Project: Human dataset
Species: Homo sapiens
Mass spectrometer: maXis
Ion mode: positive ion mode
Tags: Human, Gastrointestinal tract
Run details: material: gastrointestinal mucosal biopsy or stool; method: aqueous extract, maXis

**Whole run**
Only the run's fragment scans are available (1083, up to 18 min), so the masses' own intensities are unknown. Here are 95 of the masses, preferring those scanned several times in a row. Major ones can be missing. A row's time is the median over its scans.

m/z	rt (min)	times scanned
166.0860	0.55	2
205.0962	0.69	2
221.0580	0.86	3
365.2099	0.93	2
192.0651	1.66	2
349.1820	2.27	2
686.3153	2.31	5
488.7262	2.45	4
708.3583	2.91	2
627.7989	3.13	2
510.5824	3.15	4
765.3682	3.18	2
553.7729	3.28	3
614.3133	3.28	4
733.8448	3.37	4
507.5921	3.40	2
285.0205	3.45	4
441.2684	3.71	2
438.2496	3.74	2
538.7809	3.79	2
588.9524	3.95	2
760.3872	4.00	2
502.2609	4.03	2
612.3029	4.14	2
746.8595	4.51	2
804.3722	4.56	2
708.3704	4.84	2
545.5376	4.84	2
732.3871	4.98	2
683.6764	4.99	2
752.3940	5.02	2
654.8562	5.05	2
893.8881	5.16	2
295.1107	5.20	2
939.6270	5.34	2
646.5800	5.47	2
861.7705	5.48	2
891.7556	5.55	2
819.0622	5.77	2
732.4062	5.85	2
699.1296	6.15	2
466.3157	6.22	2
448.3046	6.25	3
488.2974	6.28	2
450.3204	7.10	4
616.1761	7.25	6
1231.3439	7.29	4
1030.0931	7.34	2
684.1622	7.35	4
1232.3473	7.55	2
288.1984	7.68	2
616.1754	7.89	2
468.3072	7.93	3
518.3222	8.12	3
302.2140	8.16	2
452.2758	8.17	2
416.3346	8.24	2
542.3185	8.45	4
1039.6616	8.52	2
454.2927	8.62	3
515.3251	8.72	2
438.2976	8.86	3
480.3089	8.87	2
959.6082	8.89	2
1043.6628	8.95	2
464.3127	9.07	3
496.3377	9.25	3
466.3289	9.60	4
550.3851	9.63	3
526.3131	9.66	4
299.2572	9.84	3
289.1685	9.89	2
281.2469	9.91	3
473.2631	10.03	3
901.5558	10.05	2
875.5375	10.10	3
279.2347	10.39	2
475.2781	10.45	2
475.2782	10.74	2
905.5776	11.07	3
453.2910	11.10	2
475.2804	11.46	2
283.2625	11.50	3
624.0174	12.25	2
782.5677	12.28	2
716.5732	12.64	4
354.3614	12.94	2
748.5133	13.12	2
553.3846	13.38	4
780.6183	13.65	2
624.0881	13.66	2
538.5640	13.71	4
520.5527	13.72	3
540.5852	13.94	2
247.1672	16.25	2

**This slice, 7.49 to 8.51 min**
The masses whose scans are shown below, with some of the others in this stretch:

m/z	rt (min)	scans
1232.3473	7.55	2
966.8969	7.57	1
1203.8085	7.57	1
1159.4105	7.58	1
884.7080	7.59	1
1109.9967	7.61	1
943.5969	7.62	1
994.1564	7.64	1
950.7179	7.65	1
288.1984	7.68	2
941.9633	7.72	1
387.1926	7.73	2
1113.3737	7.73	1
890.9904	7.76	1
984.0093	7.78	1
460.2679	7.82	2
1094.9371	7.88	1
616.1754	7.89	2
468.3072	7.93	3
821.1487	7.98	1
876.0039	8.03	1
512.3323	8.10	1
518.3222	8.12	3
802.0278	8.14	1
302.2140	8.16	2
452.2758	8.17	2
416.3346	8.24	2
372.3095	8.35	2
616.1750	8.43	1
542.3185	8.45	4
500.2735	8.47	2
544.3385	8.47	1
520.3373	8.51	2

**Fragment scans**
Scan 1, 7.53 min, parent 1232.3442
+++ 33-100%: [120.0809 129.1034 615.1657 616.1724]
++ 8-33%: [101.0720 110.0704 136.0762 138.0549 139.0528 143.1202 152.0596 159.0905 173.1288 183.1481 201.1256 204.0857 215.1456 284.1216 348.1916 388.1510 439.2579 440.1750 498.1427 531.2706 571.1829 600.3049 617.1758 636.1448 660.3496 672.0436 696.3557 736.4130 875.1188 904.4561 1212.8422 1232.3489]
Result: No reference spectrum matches. No formula scored well. Small ions: 101.0720 C4H9N2O+.

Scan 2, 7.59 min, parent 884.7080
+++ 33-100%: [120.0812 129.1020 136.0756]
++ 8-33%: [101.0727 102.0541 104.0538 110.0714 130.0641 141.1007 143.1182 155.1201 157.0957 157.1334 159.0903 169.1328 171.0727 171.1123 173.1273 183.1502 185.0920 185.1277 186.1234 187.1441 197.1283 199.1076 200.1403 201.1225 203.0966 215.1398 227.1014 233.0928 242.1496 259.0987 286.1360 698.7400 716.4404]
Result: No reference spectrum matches. No formula scored well. Small ions: 102.0541 C4H8NO2+.

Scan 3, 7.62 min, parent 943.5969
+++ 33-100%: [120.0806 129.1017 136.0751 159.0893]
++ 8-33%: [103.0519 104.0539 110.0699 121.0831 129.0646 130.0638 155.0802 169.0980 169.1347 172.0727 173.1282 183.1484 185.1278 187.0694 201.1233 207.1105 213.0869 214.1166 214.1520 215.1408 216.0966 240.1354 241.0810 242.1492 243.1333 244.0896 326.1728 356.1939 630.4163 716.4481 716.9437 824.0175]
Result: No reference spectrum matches. No formula scored well. Small ions: 169.1347 C9H17N2O+.

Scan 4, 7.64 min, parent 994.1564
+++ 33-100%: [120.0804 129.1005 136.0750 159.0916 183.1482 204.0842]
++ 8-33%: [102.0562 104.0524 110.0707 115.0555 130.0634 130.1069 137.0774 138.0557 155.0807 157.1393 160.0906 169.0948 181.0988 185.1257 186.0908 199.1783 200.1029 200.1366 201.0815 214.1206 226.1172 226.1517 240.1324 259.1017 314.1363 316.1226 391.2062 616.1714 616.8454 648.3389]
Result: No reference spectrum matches. No formula scored well. Small ions: 102.0562 C4H8NO2+.

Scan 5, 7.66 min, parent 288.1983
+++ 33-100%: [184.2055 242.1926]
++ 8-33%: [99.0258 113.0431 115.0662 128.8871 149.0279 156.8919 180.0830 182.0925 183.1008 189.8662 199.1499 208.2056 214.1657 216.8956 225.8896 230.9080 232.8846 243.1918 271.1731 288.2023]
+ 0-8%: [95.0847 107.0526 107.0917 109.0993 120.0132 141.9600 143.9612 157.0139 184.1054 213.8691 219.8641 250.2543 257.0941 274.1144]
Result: [M+H]+ of C15H29NO2S; a weak lead is 2-undecyl-1,3-thiazolidine-4-carboxylic Acid, CCCCCCCCCCCC1NC(C(=O)O)CS1 or something close to it. Estimated probability 0.54.
Assigned peaks:
- 95.0847 C7H11+
- 99.0258 C5H7S+
- 107.0526 C4H11OS+
- 109.0993 C8H13+
- 113.0431 C6H9S+
- 184.2055 C12H26N+
- 199.1499 C12H23S+
- 208.2056 C14H26N+
- 242.1926 C14H28NS+
- 271.1731 C15H27O2S+

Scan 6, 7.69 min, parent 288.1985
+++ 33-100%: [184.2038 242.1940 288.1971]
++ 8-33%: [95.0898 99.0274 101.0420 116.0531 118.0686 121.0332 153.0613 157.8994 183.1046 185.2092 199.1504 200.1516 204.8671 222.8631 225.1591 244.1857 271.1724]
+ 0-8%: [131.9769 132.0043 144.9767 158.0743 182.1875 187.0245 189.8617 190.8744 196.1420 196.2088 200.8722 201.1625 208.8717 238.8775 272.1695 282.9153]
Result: Ion formula probably C15H30NO2S+. Estimated probability 0.78. Class: Carboxylic acids and derivatives.
Assigned peaks:
- 99.0274 C5H7S+
- 101.0420 C5H9S+
- 116.0531 C5H10NS+
- 118.0686 C5H12NS+
- 121.0332 C4H9O2S+
- 184.2038 C12H26N+
- 199.1504 C12H23S+
- 201.1625 C15H21+
- 242.1940 C14H28NS+
- 271.1724 C15H27O2S+
- 272.1695 C14H26NO2S+
- 288.1971 C15H30NO2S+ precursor
Ranked candidates for C15H29NO2S [M+H]+:
- 2-undecyl-1,3-thiazolidine-4-carboxylic Acid, CCCCCCCCCCCC1NC(C(=O)O)CS1 (0.40)
- something else (0.60)

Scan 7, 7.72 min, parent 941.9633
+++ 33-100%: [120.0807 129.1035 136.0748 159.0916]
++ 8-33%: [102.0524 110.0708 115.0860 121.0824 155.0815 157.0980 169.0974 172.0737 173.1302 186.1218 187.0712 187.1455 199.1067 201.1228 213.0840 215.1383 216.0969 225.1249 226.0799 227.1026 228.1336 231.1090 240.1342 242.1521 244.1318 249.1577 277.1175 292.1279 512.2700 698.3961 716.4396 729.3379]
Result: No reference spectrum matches. No formula scored well. Small ions: 115.0860 C5H11N2O+.

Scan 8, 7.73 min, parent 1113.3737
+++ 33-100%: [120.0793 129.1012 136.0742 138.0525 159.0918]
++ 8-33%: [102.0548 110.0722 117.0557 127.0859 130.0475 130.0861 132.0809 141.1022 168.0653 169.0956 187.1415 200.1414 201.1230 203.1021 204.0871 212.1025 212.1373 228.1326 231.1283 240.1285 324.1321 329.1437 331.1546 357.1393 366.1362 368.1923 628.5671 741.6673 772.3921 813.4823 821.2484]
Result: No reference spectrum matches. No formula scored well. Small ions: 132.0809 C9H10N+, 102.0548 C4H8NO2+.

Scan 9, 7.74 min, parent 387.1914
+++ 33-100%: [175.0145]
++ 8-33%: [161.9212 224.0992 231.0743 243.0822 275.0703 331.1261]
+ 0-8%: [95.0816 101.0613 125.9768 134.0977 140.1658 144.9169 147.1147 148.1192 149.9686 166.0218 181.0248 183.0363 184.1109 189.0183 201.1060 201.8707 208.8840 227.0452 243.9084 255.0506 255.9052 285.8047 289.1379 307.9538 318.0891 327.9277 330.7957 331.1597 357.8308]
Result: Ion formula probably C21H27N2O5+. Estimated probability 0.56.
Assigned peaks:
- 134.0977 C9H12N+
- 181.0248 C7H5N2O4+
- 184.1109 C13H14N+
- 227.0452 C12H7N2O3+
- 231.0743 C12H11N2O3+
- 243.0822 C18H11O+
- 331.1261 C17H19N2O5+

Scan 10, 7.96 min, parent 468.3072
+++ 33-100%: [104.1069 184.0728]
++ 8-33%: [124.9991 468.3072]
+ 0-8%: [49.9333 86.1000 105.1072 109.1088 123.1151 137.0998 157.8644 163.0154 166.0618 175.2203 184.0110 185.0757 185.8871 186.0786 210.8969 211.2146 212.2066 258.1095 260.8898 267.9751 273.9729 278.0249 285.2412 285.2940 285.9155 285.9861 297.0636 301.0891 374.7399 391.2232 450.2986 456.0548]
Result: Fragments are those of a lysophosphatidylcholine. Mass fits LPC 14:0, C22H46NO7P, as [M+H]+.
Assigned peaks:
- 104.1069 C5H14NO+
- 124.9991 C2H6O4P+
- 166.0618 C5H13NO3P+
- 184.0728 C5H15NO4P+
- 285.2412 C17H33O3+
- 450.2986 C22H45NO6P+
- 468.3072 C22H47NO7P+ precursor

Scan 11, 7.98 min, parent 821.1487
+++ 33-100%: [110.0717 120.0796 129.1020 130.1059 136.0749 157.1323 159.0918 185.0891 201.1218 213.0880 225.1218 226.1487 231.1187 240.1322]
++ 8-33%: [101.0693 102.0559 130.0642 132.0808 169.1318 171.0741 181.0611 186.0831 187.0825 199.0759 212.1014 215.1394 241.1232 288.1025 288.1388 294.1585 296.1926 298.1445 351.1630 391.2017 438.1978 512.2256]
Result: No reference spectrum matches. No formula scored well. Small ions: 132.0808 C9H10N+, 102.0559 C4H8NO2+, 101.0693 C4H9N2O+.

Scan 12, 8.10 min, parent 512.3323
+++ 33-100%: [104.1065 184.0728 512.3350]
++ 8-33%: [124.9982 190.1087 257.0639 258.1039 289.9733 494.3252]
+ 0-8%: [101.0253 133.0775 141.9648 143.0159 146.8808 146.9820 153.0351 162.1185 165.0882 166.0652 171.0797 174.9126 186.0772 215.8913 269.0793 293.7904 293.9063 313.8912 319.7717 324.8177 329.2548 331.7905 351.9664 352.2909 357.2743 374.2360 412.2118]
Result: Ion formula probably C24H51NO8P+. Estimated probability 0.58.
Assigned peaks:
- 104.1065 C5H14NO+
- 124.9982 C2H6O4P+
- 166.0652 C12H8N+
- 171.0797 C12H11O+
- 184.0728 C5H15NO4P+
- 190.1087 C8H16NO4+
- 412.2118 C17H35NO8P+
- 494.3252 C24H49NO7P+
- 512.3350 C24H51NO8P+ precursor

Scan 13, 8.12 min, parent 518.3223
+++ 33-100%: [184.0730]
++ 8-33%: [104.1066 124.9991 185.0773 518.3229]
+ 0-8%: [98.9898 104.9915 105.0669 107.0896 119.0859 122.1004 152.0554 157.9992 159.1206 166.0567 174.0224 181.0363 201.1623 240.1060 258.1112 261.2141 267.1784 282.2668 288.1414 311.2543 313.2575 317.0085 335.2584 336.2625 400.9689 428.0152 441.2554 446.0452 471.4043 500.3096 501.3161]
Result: LPC 18:3, C26H48NO7P, [M+H]+; lysophosphatidylcholine by its class-specific fragments. The chain is known only by its carbons and double bonds.
Assigned peaks:
- 104.1066 C5H14NO+
- 124.9991 C2H6O4P+
- 184.0730 C5H15NO4P+
- 336.2625 C17H39NO3P+
- 518.3229 C26H49NO7P+ precursor

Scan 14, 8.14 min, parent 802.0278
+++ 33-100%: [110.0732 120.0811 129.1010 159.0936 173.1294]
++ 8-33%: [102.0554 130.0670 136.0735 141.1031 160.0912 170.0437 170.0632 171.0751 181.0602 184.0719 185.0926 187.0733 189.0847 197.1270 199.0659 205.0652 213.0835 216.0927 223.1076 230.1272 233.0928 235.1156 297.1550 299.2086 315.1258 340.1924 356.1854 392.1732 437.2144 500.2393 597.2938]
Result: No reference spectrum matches. No formula scored well. Small ions: 102.0554 C4H8NO2+.

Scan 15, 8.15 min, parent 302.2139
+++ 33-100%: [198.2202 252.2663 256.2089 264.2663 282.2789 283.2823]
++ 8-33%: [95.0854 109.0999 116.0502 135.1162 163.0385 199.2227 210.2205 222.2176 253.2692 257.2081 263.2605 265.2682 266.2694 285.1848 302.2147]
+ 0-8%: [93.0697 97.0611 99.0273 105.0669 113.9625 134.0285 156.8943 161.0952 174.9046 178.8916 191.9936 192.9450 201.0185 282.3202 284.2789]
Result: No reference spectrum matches. No formula scored well. Losses from the precursor: CH2O2 to 256.2089.

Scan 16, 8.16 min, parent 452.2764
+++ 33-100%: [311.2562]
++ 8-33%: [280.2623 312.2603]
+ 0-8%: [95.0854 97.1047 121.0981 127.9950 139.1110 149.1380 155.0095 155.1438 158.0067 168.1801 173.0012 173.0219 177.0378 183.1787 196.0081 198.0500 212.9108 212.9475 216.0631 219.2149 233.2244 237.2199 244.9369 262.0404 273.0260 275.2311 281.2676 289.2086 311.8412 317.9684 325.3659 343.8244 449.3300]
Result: LPE 16:1, C21H42NO7P, [M+H]+; lysophosphatidylethanolamine by its class-specific fragments.
Assigned peaks:
- 155.0095 C3H8O5P+
- 155.1438 C10H19O+
- 173.0012 C6H6O4P+
- 237.2199 C16H29O+
- 280.2623 C18H34NO+
- 311.2562 C19H35O3+

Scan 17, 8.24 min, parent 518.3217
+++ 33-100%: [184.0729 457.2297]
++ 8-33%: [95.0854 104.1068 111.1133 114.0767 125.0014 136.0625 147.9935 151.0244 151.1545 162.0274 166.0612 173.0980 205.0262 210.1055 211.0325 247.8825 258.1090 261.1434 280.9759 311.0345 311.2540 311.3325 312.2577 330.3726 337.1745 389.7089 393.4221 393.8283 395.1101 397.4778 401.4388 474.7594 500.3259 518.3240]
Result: Ion formula probably C26H49NO7P+. Estimated probability 0.56. Class: Glycerophospholipids.
Assigned peaks:
- 95.0854 C7H11+
- 104.1068 C5H14NO+
- 166.0612 C5H13NO3P+
- 184.0729 C5H15NO4P+
- 258.1090 C8H21NO6P+
- 311.3325 C21H43O+
- 337.1745 C15H30O6P+
- 518.3240 C26H49NO7P+ precursor

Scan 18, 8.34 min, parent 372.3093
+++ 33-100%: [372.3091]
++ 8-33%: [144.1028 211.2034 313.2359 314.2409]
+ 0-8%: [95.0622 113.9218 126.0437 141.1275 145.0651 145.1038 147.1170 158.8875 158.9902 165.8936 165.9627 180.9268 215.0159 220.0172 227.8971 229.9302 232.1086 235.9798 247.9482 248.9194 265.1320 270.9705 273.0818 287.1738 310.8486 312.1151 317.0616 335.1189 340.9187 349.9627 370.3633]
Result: Ion formula probably C21H42NO4+.

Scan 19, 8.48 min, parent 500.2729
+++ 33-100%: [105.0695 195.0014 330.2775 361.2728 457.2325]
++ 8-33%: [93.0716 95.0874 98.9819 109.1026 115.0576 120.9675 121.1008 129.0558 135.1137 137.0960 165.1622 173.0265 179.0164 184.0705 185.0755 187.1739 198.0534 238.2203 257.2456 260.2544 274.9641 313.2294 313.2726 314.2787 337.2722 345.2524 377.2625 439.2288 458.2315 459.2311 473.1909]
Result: A weak lead: LPE 18:2, C23H44NO7P, [M+Na]+. This scan alone may not settle the call. Estimated probability 0.53.
Assigned peaks:
- 105.0695 C8H9+
- 109.1026 C8H13+
- 120.9675 C2H2O4P+
- 121.1008 C9H13+
- 129.0558 C6H9O3+
- 137.0960 C9H13O+
- 195.0014 C3H9NaO6P+
- 257.2456 C16H33O2+
- 313.2726 C19H37O3+
- 314.2787 C20H37NNa+
- 361.2728 C21H38NaO3+
- 377.2625 C21H38NaO4+
- 457.2325 C21H39NaO7P+
- 458.2315 C20H38NNaO7P+

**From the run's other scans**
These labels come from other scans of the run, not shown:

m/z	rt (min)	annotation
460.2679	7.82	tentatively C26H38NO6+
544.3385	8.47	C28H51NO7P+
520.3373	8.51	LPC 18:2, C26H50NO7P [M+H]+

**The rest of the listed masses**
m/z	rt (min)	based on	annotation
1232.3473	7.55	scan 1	no label
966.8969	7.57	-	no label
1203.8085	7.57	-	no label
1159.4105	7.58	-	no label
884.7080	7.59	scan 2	no label
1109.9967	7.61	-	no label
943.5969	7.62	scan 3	no label
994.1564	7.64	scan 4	no label
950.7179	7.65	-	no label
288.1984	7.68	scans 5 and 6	tentatively 2-undecyl-1,3-thiazolidine-4-carboxylic Acid or an isomer, C15H29NO2S [M+H]+
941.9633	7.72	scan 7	no label
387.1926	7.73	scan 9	tentatively C21H27N2O5+
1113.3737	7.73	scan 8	no label
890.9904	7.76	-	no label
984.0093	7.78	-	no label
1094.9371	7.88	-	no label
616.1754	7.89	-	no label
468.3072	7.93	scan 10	LPC 14:0, C22H46NO7P [M+H]+
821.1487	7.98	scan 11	no label
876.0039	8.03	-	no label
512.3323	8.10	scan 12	tentatively C24H51NO8P+
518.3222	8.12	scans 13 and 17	LPC 18:3, C26H48NO7P [M+H]+
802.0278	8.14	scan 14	no label
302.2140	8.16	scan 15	no label
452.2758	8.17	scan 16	LPE 16:1, C21H42NO7P [M+H]+
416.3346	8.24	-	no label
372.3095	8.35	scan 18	tentatively C21H42NO4+
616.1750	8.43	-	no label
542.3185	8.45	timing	probably [M+Na]+ of the molecule that gives 520.3373 (LPC 18:2)
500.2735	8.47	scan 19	tentatively LPE 18:2, C23H44NO7P [M+Na]+

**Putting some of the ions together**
- At 8.51 min, 2 masses probably come from one molecule, LPC 18:2 (C26H50NO7P): 520.3373 [M+H]+ and 542.3185 [M+Na]+.